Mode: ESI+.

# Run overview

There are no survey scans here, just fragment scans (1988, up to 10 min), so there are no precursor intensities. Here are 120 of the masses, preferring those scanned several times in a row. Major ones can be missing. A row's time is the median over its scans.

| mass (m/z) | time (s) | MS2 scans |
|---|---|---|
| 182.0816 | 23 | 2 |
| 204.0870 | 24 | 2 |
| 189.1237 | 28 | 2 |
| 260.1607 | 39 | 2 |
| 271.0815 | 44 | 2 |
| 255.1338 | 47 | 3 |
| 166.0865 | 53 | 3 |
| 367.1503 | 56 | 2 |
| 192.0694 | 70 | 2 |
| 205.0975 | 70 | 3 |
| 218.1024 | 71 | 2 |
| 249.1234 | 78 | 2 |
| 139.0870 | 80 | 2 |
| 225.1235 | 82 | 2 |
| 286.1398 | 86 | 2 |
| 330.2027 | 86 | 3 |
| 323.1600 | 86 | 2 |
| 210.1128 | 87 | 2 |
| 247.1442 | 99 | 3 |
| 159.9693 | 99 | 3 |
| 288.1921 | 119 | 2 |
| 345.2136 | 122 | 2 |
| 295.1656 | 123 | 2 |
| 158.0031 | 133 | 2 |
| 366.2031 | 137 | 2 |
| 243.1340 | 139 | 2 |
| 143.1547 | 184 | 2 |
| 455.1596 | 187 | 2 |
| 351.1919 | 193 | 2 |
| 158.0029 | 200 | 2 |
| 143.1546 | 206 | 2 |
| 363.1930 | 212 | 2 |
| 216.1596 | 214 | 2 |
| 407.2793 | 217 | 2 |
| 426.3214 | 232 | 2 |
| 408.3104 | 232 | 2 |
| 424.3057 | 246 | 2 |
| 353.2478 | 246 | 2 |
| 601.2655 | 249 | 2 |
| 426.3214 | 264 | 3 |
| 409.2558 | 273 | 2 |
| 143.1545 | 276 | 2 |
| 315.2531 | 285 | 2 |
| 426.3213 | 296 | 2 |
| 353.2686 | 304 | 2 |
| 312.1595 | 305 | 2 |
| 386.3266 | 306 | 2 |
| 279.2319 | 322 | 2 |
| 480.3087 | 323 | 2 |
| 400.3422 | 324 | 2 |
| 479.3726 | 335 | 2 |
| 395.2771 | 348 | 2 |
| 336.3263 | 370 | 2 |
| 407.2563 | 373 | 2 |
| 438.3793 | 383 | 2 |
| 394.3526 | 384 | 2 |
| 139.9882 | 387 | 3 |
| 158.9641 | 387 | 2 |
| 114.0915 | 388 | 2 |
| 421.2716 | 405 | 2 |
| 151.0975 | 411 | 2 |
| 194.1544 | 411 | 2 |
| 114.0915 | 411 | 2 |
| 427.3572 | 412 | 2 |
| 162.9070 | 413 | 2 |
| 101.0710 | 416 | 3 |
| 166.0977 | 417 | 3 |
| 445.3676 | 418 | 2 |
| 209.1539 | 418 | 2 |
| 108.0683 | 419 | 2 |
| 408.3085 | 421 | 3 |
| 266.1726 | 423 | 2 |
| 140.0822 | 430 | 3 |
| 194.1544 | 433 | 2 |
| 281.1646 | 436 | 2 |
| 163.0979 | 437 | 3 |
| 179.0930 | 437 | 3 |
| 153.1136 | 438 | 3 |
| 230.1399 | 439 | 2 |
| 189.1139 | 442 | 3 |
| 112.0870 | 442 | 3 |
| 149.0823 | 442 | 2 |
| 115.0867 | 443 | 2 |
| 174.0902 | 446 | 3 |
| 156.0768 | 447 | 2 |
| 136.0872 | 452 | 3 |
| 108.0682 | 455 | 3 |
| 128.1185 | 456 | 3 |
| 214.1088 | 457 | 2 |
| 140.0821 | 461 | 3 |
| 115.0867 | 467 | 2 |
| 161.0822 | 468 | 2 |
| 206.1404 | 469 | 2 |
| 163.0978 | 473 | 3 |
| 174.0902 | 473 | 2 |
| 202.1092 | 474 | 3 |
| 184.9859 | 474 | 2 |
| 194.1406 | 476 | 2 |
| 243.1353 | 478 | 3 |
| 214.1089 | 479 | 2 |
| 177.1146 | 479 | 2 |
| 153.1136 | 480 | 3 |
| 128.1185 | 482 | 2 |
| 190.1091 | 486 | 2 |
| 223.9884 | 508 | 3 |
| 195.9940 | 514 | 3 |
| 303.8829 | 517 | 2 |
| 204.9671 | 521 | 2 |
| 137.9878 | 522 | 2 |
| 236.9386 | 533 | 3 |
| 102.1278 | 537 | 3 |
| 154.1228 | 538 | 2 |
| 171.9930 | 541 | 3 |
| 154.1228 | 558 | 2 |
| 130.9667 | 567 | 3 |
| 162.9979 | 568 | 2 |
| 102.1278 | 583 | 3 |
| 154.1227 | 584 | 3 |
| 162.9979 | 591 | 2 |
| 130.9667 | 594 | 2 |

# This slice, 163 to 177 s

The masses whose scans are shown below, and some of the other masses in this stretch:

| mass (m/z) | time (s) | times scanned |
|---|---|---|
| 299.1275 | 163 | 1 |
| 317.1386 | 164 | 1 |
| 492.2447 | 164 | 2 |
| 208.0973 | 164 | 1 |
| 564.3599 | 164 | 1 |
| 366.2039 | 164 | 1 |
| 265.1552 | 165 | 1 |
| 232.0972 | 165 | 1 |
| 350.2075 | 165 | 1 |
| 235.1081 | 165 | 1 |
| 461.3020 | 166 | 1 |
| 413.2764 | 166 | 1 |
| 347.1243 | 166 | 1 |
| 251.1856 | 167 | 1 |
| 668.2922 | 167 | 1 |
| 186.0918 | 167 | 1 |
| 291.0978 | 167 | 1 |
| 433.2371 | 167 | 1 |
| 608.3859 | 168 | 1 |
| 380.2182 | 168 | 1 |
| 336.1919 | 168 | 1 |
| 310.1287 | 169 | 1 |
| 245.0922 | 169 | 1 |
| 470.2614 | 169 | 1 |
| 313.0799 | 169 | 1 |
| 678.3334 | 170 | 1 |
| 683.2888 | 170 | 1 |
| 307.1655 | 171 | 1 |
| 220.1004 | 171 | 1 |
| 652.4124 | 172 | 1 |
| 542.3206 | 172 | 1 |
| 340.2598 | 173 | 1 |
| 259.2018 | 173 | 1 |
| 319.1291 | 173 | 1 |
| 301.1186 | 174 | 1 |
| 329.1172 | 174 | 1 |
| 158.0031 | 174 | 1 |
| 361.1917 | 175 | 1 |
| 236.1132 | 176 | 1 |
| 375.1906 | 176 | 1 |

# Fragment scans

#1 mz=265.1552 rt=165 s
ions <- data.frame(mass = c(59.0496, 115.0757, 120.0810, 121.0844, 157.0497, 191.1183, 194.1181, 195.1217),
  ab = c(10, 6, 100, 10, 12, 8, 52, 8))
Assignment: Ion formula probably C14H21N2O3+. Confidence 0.66.
Peak assignments:
59.0496 = C3H7O+
115.0757 = C6H11O2+
120.0810 = C8H10N+
191.1183 = C11H15N2O+
194.1181 = C11H16NO2+

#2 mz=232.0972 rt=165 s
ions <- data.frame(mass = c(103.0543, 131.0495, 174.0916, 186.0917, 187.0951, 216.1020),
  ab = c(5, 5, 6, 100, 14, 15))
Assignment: The ion is C13H14NO3+. Confidence 0.99. Likely class: Carboxylic acids and derivatives.
Peak assignments:
103.0543 = C8H7+
131.0495 = C9H7O+
174.0916 = C11H12NO+
186.0917 = C12H12NO+
Candidates for C13H13NO3 [M+H]+, with the chance of each:
8% 2-(furan-2-ylamino)-3-phenylpropanoic acid, O=C(O)C(Cc1ccccc1)Nc1ccco1
4% O=C(O)C(Cc1ccccc1)N1CC=CC1=O (in silico)
88% not listed

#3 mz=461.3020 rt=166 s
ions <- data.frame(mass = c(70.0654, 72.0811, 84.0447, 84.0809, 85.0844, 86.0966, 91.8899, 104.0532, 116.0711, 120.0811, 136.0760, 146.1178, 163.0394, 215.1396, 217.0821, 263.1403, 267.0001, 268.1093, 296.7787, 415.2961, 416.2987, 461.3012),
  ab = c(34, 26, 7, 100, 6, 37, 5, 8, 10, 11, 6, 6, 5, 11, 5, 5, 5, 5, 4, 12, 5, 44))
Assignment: Losses from the precursor: CH2O2 to 415.2961. Candidate ion formulas, none certain: C26H41N2O5+ 0.70. The first would be C26H40N2O5 as [M+H]+. If C26H41N2O5+: fragments: 415.2961 C25H39N2O3+, 263.1403 C14H19N2O3+, 217.0821 C8H13N2O5+, 215.1396 C10H19N2O3+, 163.0394 C9H7O3+, 146.1178 C7H16NO2+, 136.0760 C8H10NO+, 120.0811 C8H10N+, 116.0711 C5H10NO2+, 86.0966 C5H12N+, 84.0809 C5H10N+, 84.0447 C4H6NO+, 72.0811 C4H10N+, 70.0654 C4H8N+.

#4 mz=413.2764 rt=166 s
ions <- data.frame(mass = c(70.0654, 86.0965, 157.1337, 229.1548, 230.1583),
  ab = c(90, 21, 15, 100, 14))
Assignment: C20H37N4O5+; most likely C20H36N4O5 as [M+H]+. No structure assigned. Confidence 0.99. Likely class: Polypeptides.
Peak assignments:
70.0654 = C4H8N+
86.0965 = C5H12N+
157.1337 = C8H17N2O+
229.1548 = C11H21N2O3+

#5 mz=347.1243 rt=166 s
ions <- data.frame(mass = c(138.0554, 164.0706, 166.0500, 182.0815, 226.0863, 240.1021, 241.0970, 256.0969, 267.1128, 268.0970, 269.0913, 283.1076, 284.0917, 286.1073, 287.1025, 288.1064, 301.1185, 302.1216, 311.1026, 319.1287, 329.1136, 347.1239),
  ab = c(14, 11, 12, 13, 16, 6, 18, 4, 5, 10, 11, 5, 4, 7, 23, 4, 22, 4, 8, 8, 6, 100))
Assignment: C17H19N2O6+; most likely C17H18N2O6 as [M+H]+. No structure assigned. Confidence 0.81.
Peak assignments:
138.0554 = C7H8NO2+
164.0706 = C9H10NO2+
166.0500 = C8H8NO3+
182.0815 = C9H12NO3+
226.0863 = C14H12NO2+
240.1021 = C15H14NO2+
241.0970 = C14H13N2O2+
256.0969 = C15H14NO3+
267.1128 = C16H15N2O2+
268.0970 = C16H14NO3+
283.1076 = C16H15N2O3+
284.0917 = C16H14NO4+
286.1073 = C16H16NO4+
287.1025 = C15H15N2O4+
301.1185 = C16H17N2O4+
311.1026 = C17H15N2O4+
319.1287 = C16H19N2O5+
329.1136 = C17H17N2O5+
347.1239 = precursor

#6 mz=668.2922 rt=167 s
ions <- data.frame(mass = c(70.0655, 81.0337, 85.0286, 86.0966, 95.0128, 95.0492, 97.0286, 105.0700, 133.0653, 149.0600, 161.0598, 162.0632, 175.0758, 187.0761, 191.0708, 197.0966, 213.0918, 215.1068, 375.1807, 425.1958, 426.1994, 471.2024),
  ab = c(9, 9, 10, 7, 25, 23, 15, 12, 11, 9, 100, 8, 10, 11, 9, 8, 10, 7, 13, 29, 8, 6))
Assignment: C32H46NO14+; most likely C32H42O14 as [M+NH4]+. No structure assigned. Confidence 0.98.
Peak assignments:
81.0337 = C5H5O+
85.0286 = C4H5O2+
95.0128 = C5H3O2+
95.0492 = C6H7O+
97.0286 = C5H5O2+
105.0700 = C8H9+
133.0653 = C9H9O+
149.0600 = C9H9O2+
161.0598 = C10H9O2+
175.0758 = C11H11O2+
187.0761 = C12H11O2+
191.0708 = C11H11O3+
197.0966 = C14H13O+
213.0918 = C14H13O2+
215.1068 = C14H15O2+
375.1807 = C21H27O6+
425.1958 = C25H29O6+
471.2024 = C26H31O8+
Candidates for C32H42O14 [M+NH4]+, with the chance of each:
47% CC1(C)OC2CC(=O)OCC23C1CC(=O)C1(C)C3CCC(C)(C(OC2OC(CO)C(O)C(O)C2O)c2ccoc2)C12OC2C(=O)O
8% Ichangin 4-glucoside, CC(C)(O)C1CC(=O)C2(C)C(CCC3(C)C(c4ccoc4)OC(=O)C4OC432)C12COC(=O)CC2OC1OC(CO)C(O)C(O)C1O
3% CC(C)(OC1OC(CO)C(O)C(O)C1O)C1CC(=O)C2(C)C(CCC3(C)C(c4ccoc4)OC(=O)C4OC432)C12COC(=O)CC2O
42% not listed

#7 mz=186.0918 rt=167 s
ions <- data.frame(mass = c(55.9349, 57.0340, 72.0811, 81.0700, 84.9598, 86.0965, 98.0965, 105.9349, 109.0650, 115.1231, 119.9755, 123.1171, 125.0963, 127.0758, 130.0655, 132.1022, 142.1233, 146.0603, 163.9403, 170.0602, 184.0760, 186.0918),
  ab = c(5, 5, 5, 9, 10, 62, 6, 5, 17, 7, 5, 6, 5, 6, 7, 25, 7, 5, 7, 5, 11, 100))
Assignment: The ion is C12H12NO+. Possibly formed in the source.

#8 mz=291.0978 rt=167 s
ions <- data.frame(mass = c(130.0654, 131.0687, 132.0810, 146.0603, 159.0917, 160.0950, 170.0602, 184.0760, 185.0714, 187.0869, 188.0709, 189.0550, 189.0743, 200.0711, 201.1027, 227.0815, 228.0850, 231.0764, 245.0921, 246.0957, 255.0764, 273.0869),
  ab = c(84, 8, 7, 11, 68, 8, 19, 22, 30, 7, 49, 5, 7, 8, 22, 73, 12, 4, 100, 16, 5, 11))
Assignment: Tentatively Malonyltryptophan, O=C(O)CC(=O)NC(Cc1c[nH]c2ccccc12)C(=O)O (C14H14N2O5, [M+H]+). Confidence 0.67. Likely class: Carboxylic acids and derivatives.
Peak assignments:
130.0654 = C9H8N+
132.0810 = C9H10N+
146.0603 = C9H8NO+
159.0917 = C10H11N2+
170.0602 = C11H8NO+
184.0760 = C12H10NO+
185.0714 = C11H9N2O+
187.0869 = C11H11N2O+
188.0709 = C11H10NO2+
189.0550 = C11H9O3+
200.0711 = C12H10NO2+
201.1027 = C12H13N2O+
227.0815 = C13H11N2O2+
231.0764 = C12H11N2O3+
245.0921 = C13H13N2O3+
255.0764 = C14H11N2O3+
273.0869 = C14H13N2O4+
Candidates for C14H14N2O5 [M+H]+, with the chance of each:
67% Malonyltryptophan, O=C(O)CC(=O)NC(Cc1c[nH]c2ccccc12)C(=O)O
33% not listed

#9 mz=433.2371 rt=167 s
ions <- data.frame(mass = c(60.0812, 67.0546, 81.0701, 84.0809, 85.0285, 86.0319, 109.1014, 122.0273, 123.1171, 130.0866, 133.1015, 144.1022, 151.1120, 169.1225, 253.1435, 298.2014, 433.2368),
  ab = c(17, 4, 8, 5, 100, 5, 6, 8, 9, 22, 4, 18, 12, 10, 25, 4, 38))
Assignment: C20H37N2O6S+; most likely C20H36N2O6S as [M+H]+. No structure assigned. Confidence 0.93.
Peak assignments:
60.0812 = C3H10N+
67.0546 = C5H7+
81.0701 = C6H9+
84.0809 = C5H10N+
85.0285 = C4H5O2+
109.1014 = C8H13+
122.0273 = C3H8NO2S+
123.1171 = C9H15+
130.0866 = C6H12NO2+
133.1015 = C10H13+
144.1022 = C7H14NO2+
151.1120 = C10H15O+
169.1225 = C10H17O2+
253.1435 = C14H21O4+
298.2014 = C16H28NO4+
433.2368 = precursor
Candidates for C20H36N2O6S [M+H]+, with the chance of each:
14% CCCCCC=CC(CC(=O)OC(CC(=O)[O-])C[N+](C)(C)C)SCC(N)C(=O)O (in silico)
3% CCCCCC=CC(CC(=O)OC(CCC(=O)[O-])[N+](C)(C)C)SCC(N)C(=O)O (in silico)
83% not listed

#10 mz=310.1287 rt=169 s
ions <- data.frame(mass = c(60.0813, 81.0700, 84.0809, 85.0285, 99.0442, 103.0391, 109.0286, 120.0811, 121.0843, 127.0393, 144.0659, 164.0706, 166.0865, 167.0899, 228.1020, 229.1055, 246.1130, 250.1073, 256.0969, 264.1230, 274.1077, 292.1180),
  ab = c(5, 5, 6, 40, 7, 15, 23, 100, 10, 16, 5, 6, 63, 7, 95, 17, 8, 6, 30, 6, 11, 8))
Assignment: C15H20NO6+; most likely C15H19NO6 as [M+H]+. No structure assigned. Confidence 0.97. Likely class: Carboxylic acids and derivatives.
Peak assignments:
60.0813 = C3H10N+
81.0700 = C6H9+
84.0809 = C5H10N+
85.0285 = C4H5O2+
99.0442 = C5H7O2+
103.0391 = C4H7O3+
109.0286 = C6H5O2+
120.0811 = C8H10N+
127.0393 = C6H7O3+
144.0659 = C6H10NO3+
164.0706 = C9H10NO2+
166.0865 = C9H12NO2+
228.1020 = C14H14NO2+
246.1130 = C14H16NO3+
250.1073 = C13H16NO4+
256.0969 = C15H14NO3+
264.1230 = C14H18NO4+
274.1077 = C15H16NO4+
292.1180 = C15H18NO5+
Candidates for C15H19NO6 [M+H]+, with the chance of each:
20% CC(O)(CC(=O)O)CC(=O)NC(Cc1ccccc1)C(=O)O (in silico)
80% not listed

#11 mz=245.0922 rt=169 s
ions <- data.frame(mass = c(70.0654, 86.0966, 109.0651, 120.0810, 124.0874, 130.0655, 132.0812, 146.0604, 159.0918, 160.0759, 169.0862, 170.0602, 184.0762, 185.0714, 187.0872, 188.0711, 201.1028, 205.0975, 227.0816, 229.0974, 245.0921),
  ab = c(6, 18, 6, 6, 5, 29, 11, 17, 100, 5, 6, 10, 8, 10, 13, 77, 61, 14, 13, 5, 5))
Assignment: Ion formula probably C13H13N2O3+. The call may need more than this one scan. Confidence 0.55.
Peak assignments:
70.0654 = C4H8N+
109.0651 = C7H9O+
120.0810 = C8H10N+
130.0655 = C9H8N+
132.0812 = C9H10N+
146.0604 = C9H8NO+
159.0918 = C10H11N2+
160.0759 = C10H10NO+
170.0602 = C11H8NO+
184.0762 = C12H10NO+
185.0714 = C11H9N2O+
187.0872 = C11H11N2O+
188.0711 = C11H10NO2+
201.1028 = C12H13N2O+
227.0816 = C13H11N2O2+
245.0921 = precursor

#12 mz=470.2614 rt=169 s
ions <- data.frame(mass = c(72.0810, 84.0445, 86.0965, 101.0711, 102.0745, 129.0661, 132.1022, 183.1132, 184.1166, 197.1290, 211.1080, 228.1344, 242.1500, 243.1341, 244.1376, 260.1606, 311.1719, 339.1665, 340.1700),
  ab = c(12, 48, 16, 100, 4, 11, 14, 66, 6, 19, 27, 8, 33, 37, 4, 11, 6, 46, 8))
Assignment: C21H36N5O7+; most likely C21H35N5O7 as [M+H]+. No structure assigned. Confidence 0.96. Likely class: Polypeptides.
Peak assignments:
72.0810 = C4H10N+
84.0445 = C4H6NO+
86.0965 = C5H12N+
101.0711 = C4H9N2O+
129.0661 = C5H9N2O2+
132.1022 = C6H14NO2+
183.1132 = C9H15N2O2+
197.1290 = C10H17N2O2+
211.1080 = C10H15N2O3+
228.1344 = C10H18N3O3+
242.1500 = C11H20N3O3+
243.1341 = C11H19N2O4+
260.1606 = C11H22N3O4+
311.1719 = C14H23N4O4+
339.1665 = C15H23N4O5+

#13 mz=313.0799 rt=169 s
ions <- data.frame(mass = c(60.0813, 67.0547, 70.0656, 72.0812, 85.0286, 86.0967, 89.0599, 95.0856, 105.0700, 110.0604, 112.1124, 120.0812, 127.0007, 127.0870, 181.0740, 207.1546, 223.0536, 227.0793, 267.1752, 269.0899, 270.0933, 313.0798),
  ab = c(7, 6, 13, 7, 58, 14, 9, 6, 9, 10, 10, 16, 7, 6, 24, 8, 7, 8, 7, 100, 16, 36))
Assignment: Appears at about the same time as scan 8, and the two masses fit one molecule, C14H14N2O5, as [M+H]+ there and [M+Na]+ here. So this ion is probably C14H14N2NaO5+.
Peak assignments:
67.0547 = C5H7+
70.0656 = C4H8N+
72.0812 = C4H10N+
85.0286 = C4H5O2+
89.0599 = C4H9O2+
95.0856 = C7H11+
105.0700 = C8H9+
110.0604 = C6H8NO+
120.0812 = C8H10N+
127.0007 = C3H4NaO4+
127.0870 = C6H11N2O+
181.0740 = C10H10N2Na+
227.0793 = C11H12N2NaO2+
269.0899 = C13H14N2NaO3+
313.0798 = precursor
Candidates for C14H14N2O5 [M+Na]+, with the chance of each:
15% Malonyltryptophan, O=C(O)CC(=O)NC(Cc1c[nH]c2ccccc12)C(=O)O
85% not listed

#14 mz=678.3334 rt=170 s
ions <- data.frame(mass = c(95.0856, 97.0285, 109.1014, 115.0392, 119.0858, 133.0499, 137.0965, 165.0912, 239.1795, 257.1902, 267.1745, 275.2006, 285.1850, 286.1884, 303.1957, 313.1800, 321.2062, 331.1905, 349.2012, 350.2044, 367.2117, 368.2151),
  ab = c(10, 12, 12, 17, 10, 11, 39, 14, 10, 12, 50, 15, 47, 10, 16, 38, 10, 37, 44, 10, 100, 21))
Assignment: C31H52NO15+; most likely C31H48O15 as [M+NH4]+. No structure assigned. Confidence 0.97.
Peak assignments:
95.0856 = C7H11+
97.0285 = C5H5O2+
109.1014 = C8H13+
115.0392 = C5H7O3+
119.0858 = C9H11+
133.0499 = C5H9O4+
137.0965 = C9H13O+
165.0912 = C10H13O2+
239.1795 = C18H23+
257.1902 = C18H25O+
267.1745 = C19H23O+
275.2006 = C18H27O2+
285.1850 = C19H25O2+
303.1957 = C19H27O3+
313.1800 = C20H25O3+
321.2062 = C19H29O4+
331.1905 = C20H27O4+
349.2012 = C20H29O5+
367.2117 = C20H31O6+

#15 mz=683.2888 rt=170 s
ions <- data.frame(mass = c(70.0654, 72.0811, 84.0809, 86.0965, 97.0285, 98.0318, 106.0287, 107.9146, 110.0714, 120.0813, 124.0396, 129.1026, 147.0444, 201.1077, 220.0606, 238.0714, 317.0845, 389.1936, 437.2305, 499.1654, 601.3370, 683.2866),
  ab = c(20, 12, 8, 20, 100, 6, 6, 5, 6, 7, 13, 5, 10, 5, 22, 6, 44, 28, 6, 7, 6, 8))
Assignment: Appears at about the same time as scan 14, and the two masses fit one molecule, C31H48O15, as [M+NH4]+ there and [M+Na]+ here. Without that clue: Low-mass fragments fit 129.1026 C6H13N2O+, 124.0396 C6H6NO2+, 120.0813 C8H10N+, 110.0714 C5H8N3+, 97.0285 C5H5O2+, 86.0965 C5H12N+, 84.0809 C5H10N+, 72.0811 C4H10N+, 70.0654 C4H8N+.

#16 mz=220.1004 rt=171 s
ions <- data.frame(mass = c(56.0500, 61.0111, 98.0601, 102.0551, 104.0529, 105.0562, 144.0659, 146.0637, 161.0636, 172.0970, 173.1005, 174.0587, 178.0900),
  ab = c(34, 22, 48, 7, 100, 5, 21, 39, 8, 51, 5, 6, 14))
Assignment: Tentatively ethyl 2-acetamido-4-methylsulfanylbutanoate, CCOC(=O)C(CCSC)NC(C)=O (C9H17NO3S, [M+H]+). Confidence 0.70. Likely class: Carboxylic acids and derivatives.
Peak assignments:
56.0500 = C3H6N+
61.0111 = C2H5S+
98.0601 = C5H8NO+
102.0551 = C4H8NO2+
104.0529 = C4H10NS+
144.0659 = C6H10NO3+
146.0637 = C6H12NOS+
161.0636 = C7H13O2S+
172.0970 = C8H14NO3+
174.0587 = C7H12NO2S+
178.0900 = C7H16NO2S+
Candidates for C9H17NO3S [M+H]+, with the chance of each:
70% ethyl 2-acetamido-4-methylsulfanylbutanoate, CCOC(=O)C(CCSC)NC(C)=O
30% not listed

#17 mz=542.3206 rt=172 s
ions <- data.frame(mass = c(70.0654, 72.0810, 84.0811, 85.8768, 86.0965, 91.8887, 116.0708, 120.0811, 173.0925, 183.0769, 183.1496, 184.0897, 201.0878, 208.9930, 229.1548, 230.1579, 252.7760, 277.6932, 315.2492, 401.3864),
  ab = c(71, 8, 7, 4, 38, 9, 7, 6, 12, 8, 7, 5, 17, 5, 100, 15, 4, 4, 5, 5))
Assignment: C25H44N5O8+; most likely C25H43N5O8 as [M+H]+. No structure assigned. Confidence 0.80.
Peak assignments:
70.0654 = C4H8N+
72.0810 = C4H10N+
84.0811 = C5H10N+
86.0965 = C5H12N+
116.0708 = C5H10NO2+
120.0811 = C8H10N+
173.0925 = C7H13N2O3+
183.0769 = C8H11N2O3+
183.1496 = C10H19N2O+
201.0878 = C8H13N2O4+
229.1548 = C11H21N2O3+

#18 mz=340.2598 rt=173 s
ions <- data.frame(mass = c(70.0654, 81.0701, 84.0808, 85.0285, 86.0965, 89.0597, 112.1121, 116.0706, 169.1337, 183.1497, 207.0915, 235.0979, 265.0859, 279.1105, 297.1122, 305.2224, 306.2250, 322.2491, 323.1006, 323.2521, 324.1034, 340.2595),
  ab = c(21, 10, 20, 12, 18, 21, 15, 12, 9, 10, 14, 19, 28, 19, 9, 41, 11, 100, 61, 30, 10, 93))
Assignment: C18H34N3O3+; most likely C18H33N3O3 as [M+H]+. No structure assigned. Confidence 0.77.
Peak assignments:
70.0654 = C4H8N+
81.0701 = C6H9+
84.0808 = C5H10N+
85.0285 = C4H5O2+
86.0965 = C5H12N+
112.1121 = C7H14N+
116.0706 = C5H10NO2+
169.1337 = C9H17N2O+
183.1497 = C10H19N2O+
305.2224 = C18H29N2O2+
322.2491 = C18H32N3O2+
340.2595 = precursor

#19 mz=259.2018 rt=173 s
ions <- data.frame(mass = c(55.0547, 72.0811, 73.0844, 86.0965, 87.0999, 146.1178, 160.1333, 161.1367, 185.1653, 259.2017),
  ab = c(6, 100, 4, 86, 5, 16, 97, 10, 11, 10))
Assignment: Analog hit: H-Leu-Ile-OH | CCC(C)C(NC(=O)C(N)CC(C)C)C(=O)O | [M+H]+ | delta +14.0157 | +CH2. 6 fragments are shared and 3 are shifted. Ion C13H27N2O3+, neutral C13H26N2O3. Likely change: one more CH2 (methylated form or homolog). Treat the relationship as a lead only.
Peak assignments:
55.0547 = C4H7+
72.0811 = C4H10N+
86.0965 = C5H12N+
146.1178 = C7H16NO2+
160.1333 = C8H18NO2+
185.1653 = C10H21N2O+
259.2017 = precursor

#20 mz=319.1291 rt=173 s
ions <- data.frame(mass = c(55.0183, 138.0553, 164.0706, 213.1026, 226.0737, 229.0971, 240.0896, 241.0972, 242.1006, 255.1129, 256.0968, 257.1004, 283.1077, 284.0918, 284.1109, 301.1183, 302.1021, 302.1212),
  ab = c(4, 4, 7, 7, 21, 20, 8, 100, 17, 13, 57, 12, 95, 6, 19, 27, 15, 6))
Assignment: C16H19N2O5+; most likely C16H18N2O5 as [M+H]+. No structure assigned. Confidence 0.98.
Peak assignments:
55.0183 = C3H3O+
138.0553 = C7H8NO2+
164.0706 = C9H10NO2+
213.1026 = C13H13N2O+
226.0737 = C13H10N2O2+•
229.0971 = C13H13N2O2+
241.0972 = C14H13N2O2+
255.1129 = C15H15N2O2+
256.0968 = C15H14NO3+
283.1077 = C16H15N2O3+
284.0918 = C16H14NO4+
301.1183 = C16H17N2O4+
302.1021 = C16H16NO5+
Candidates for C16H18N2O5 [M+H]+, with the chance of each:
19% C=CC1=C(C)C(=O)NC1(O)C=C1NC(=O)C(CCC(=O)O)=C1C
8% C=CC1=C(C)C(=O)NC1=CC1(O)NC(=O)C(CCC(=O)O)=C1C
6% C=CC1=C(C)C(O)(C=C2NC(=O)C(CCC(=O)O)=C2C)NC1=O
67% not listed

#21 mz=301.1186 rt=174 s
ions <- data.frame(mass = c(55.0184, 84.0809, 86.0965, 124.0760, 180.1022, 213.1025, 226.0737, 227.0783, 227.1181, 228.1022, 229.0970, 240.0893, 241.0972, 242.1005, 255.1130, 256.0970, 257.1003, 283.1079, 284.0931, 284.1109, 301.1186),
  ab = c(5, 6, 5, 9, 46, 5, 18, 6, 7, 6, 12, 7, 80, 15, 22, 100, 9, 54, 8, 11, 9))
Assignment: Comes out with scan 20, and together they fit one molecule, C16H18N2O5, as [M+H]+ there and [M+H-H2O]+ here. So this ion is probably C16H17N2O4+.
Peak assignments:
55.0184 = C3H3O+
84.0809 = C5H10N+
124.0760 = C7H10NO+
180.1022 = C10H14NO2+
213.1025 = C13H13N2O+
226.0737 = C13H10N2O2+•
227.1181 = C14H15N2O+
228.1022 = C14H14NO2+
229.0970 = C13H13N2O2+
241.0972 = C14H13N2O2+
255.1130 = C15H15N2O2+
256.0970 = C15H14NO3+
283.1079 = C16H15N2O3+
284.0931 = C16H14NO4+
301.1186 = precursor

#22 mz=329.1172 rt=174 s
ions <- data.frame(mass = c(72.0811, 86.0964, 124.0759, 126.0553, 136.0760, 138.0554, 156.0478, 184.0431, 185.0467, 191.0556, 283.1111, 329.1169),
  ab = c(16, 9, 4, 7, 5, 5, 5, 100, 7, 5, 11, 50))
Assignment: Ion formula probably C14H21N2O5S+. Confidence 0.62.
Peak assignments:
72.0811 = C4H10N+
86.0964 = C5H12N+
124.0759 = C7H10NO+
126.0553 = C6H8NO2+
136.0760 = C8H10NO+
138.0554 = C7H8NO2+
156.0478 = C7H10NOS+
184.0431 = C8H10NO2S+
283.1111 = C13H19N2O3S+
329.1169 = precursor

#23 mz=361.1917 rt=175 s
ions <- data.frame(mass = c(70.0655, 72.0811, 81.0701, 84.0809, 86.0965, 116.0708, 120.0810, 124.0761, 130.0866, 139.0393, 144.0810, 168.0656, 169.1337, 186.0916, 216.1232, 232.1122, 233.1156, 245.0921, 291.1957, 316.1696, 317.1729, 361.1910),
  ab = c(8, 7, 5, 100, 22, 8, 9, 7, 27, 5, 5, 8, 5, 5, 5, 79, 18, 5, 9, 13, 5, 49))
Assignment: Losses from the precursor: CH3NO to 316.1696. Low-mass fragments fit 168.0656 C8H10NO3+, 144.0810 C10H10N+, 130.0866 C6H12NO2+, 124.0761 C7H10NO+, 120.0810 C8H10N+, 116.0708 C5H10NO2+, 86.0965 C5H12N+, 84.0809 C5H10N+, 81.0701 C6H9+, 72.0811 C4H10N+, 70.0655 C4H8N+. Candidate ion formulas, none certain: C23H25N2O2+ 0.19.

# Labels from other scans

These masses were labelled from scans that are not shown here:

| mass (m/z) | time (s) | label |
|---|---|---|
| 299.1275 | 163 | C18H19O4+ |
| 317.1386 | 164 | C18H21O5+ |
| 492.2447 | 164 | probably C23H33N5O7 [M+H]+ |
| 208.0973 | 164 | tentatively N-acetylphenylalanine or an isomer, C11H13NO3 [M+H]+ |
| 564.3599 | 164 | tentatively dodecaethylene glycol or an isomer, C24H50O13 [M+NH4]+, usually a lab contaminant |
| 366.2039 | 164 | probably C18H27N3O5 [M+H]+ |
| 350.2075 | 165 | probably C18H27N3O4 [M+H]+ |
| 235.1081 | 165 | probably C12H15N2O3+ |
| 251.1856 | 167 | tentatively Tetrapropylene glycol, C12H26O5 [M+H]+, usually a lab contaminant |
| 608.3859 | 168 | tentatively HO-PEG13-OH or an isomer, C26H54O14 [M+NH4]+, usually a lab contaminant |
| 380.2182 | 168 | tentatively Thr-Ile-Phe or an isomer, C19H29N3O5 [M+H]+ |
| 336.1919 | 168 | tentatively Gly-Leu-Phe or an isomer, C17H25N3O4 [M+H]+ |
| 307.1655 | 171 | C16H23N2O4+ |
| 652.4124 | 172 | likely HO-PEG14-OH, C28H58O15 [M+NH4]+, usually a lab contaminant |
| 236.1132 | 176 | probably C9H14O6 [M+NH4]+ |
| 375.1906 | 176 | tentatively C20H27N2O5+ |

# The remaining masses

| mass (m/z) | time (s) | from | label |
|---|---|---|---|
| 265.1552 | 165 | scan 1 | tentatively C14H21N2O3+ |
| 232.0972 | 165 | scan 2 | C13H14NO3+ |
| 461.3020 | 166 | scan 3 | unlabelled |
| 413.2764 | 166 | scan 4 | probably C20H36N4O5 [M+H]+ |
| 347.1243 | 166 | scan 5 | probably C17H18N2O6 [M+H]+ |
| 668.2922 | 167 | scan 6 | probably C32H42O14 [M+NH4]+ |
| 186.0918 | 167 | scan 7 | probably C12H12NO+ |
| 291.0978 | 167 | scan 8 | tentatively Malonyltryptophan, C14H14N2O5 [M+H]+ |
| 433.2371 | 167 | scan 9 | probably C20H36N2O6S [M+H]+ |
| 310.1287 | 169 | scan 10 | probably C15H19NO6 [M+H]+ |
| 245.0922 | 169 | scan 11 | tentatively C13H13N2O3+ |
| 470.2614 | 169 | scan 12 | probably C21H35N5O7 [M+H]+ |
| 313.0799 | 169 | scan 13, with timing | probably [M+Na]+ of the molecule that gives 291.0978 (tentatively Malonyltryptophan) |
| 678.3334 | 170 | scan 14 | probably C31H48O15 [M+NH4]+ |
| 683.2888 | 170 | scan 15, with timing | probably [M+Na]+ of the molecule that gives 678.3334 (C31H48O15) |
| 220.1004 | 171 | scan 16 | tentatively ethyl 2-acetamido-4-methylsulfanylbutanoate, C9H17NO3S [M+H]+ |
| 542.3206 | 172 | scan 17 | probably C25H43N5O8 [M+H]+ |
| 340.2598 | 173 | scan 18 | probably C18H33N3O3 [M+H]+ |
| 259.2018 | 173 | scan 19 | probably C13H26N2O3 [M+H]+ |
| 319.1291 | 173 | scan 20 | probably C16H18N2O5 [M+H]+ |
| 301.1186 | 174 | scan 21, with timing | probably [M+H-H2O]+ of the molecule that gives 319.1291 (C16H18N2O5) |
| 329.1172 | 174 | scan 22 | tentatively C14H21N2O5S+ |
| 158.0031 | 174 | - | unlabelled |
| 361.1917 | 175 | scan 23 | unlabelled |

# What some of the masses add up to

- At 167 s, 2 masses probably come from one molecule, tentatively Malonyltryptophan (C14H14N2O5): 291.0978 [M+H]+ and 313.0799 [M+Na]+.
- At 170 s, 2 masses probably come from one molecule, C31H48O15: 678.3334 [M+NH4]+ and 683.2888 [M+Na]+.
- At 173 s, 2 masses probably come from one molecule, C16H18N2O5: 319.1291 [M+H]+ and 301.1186 [M+H-H2O]+.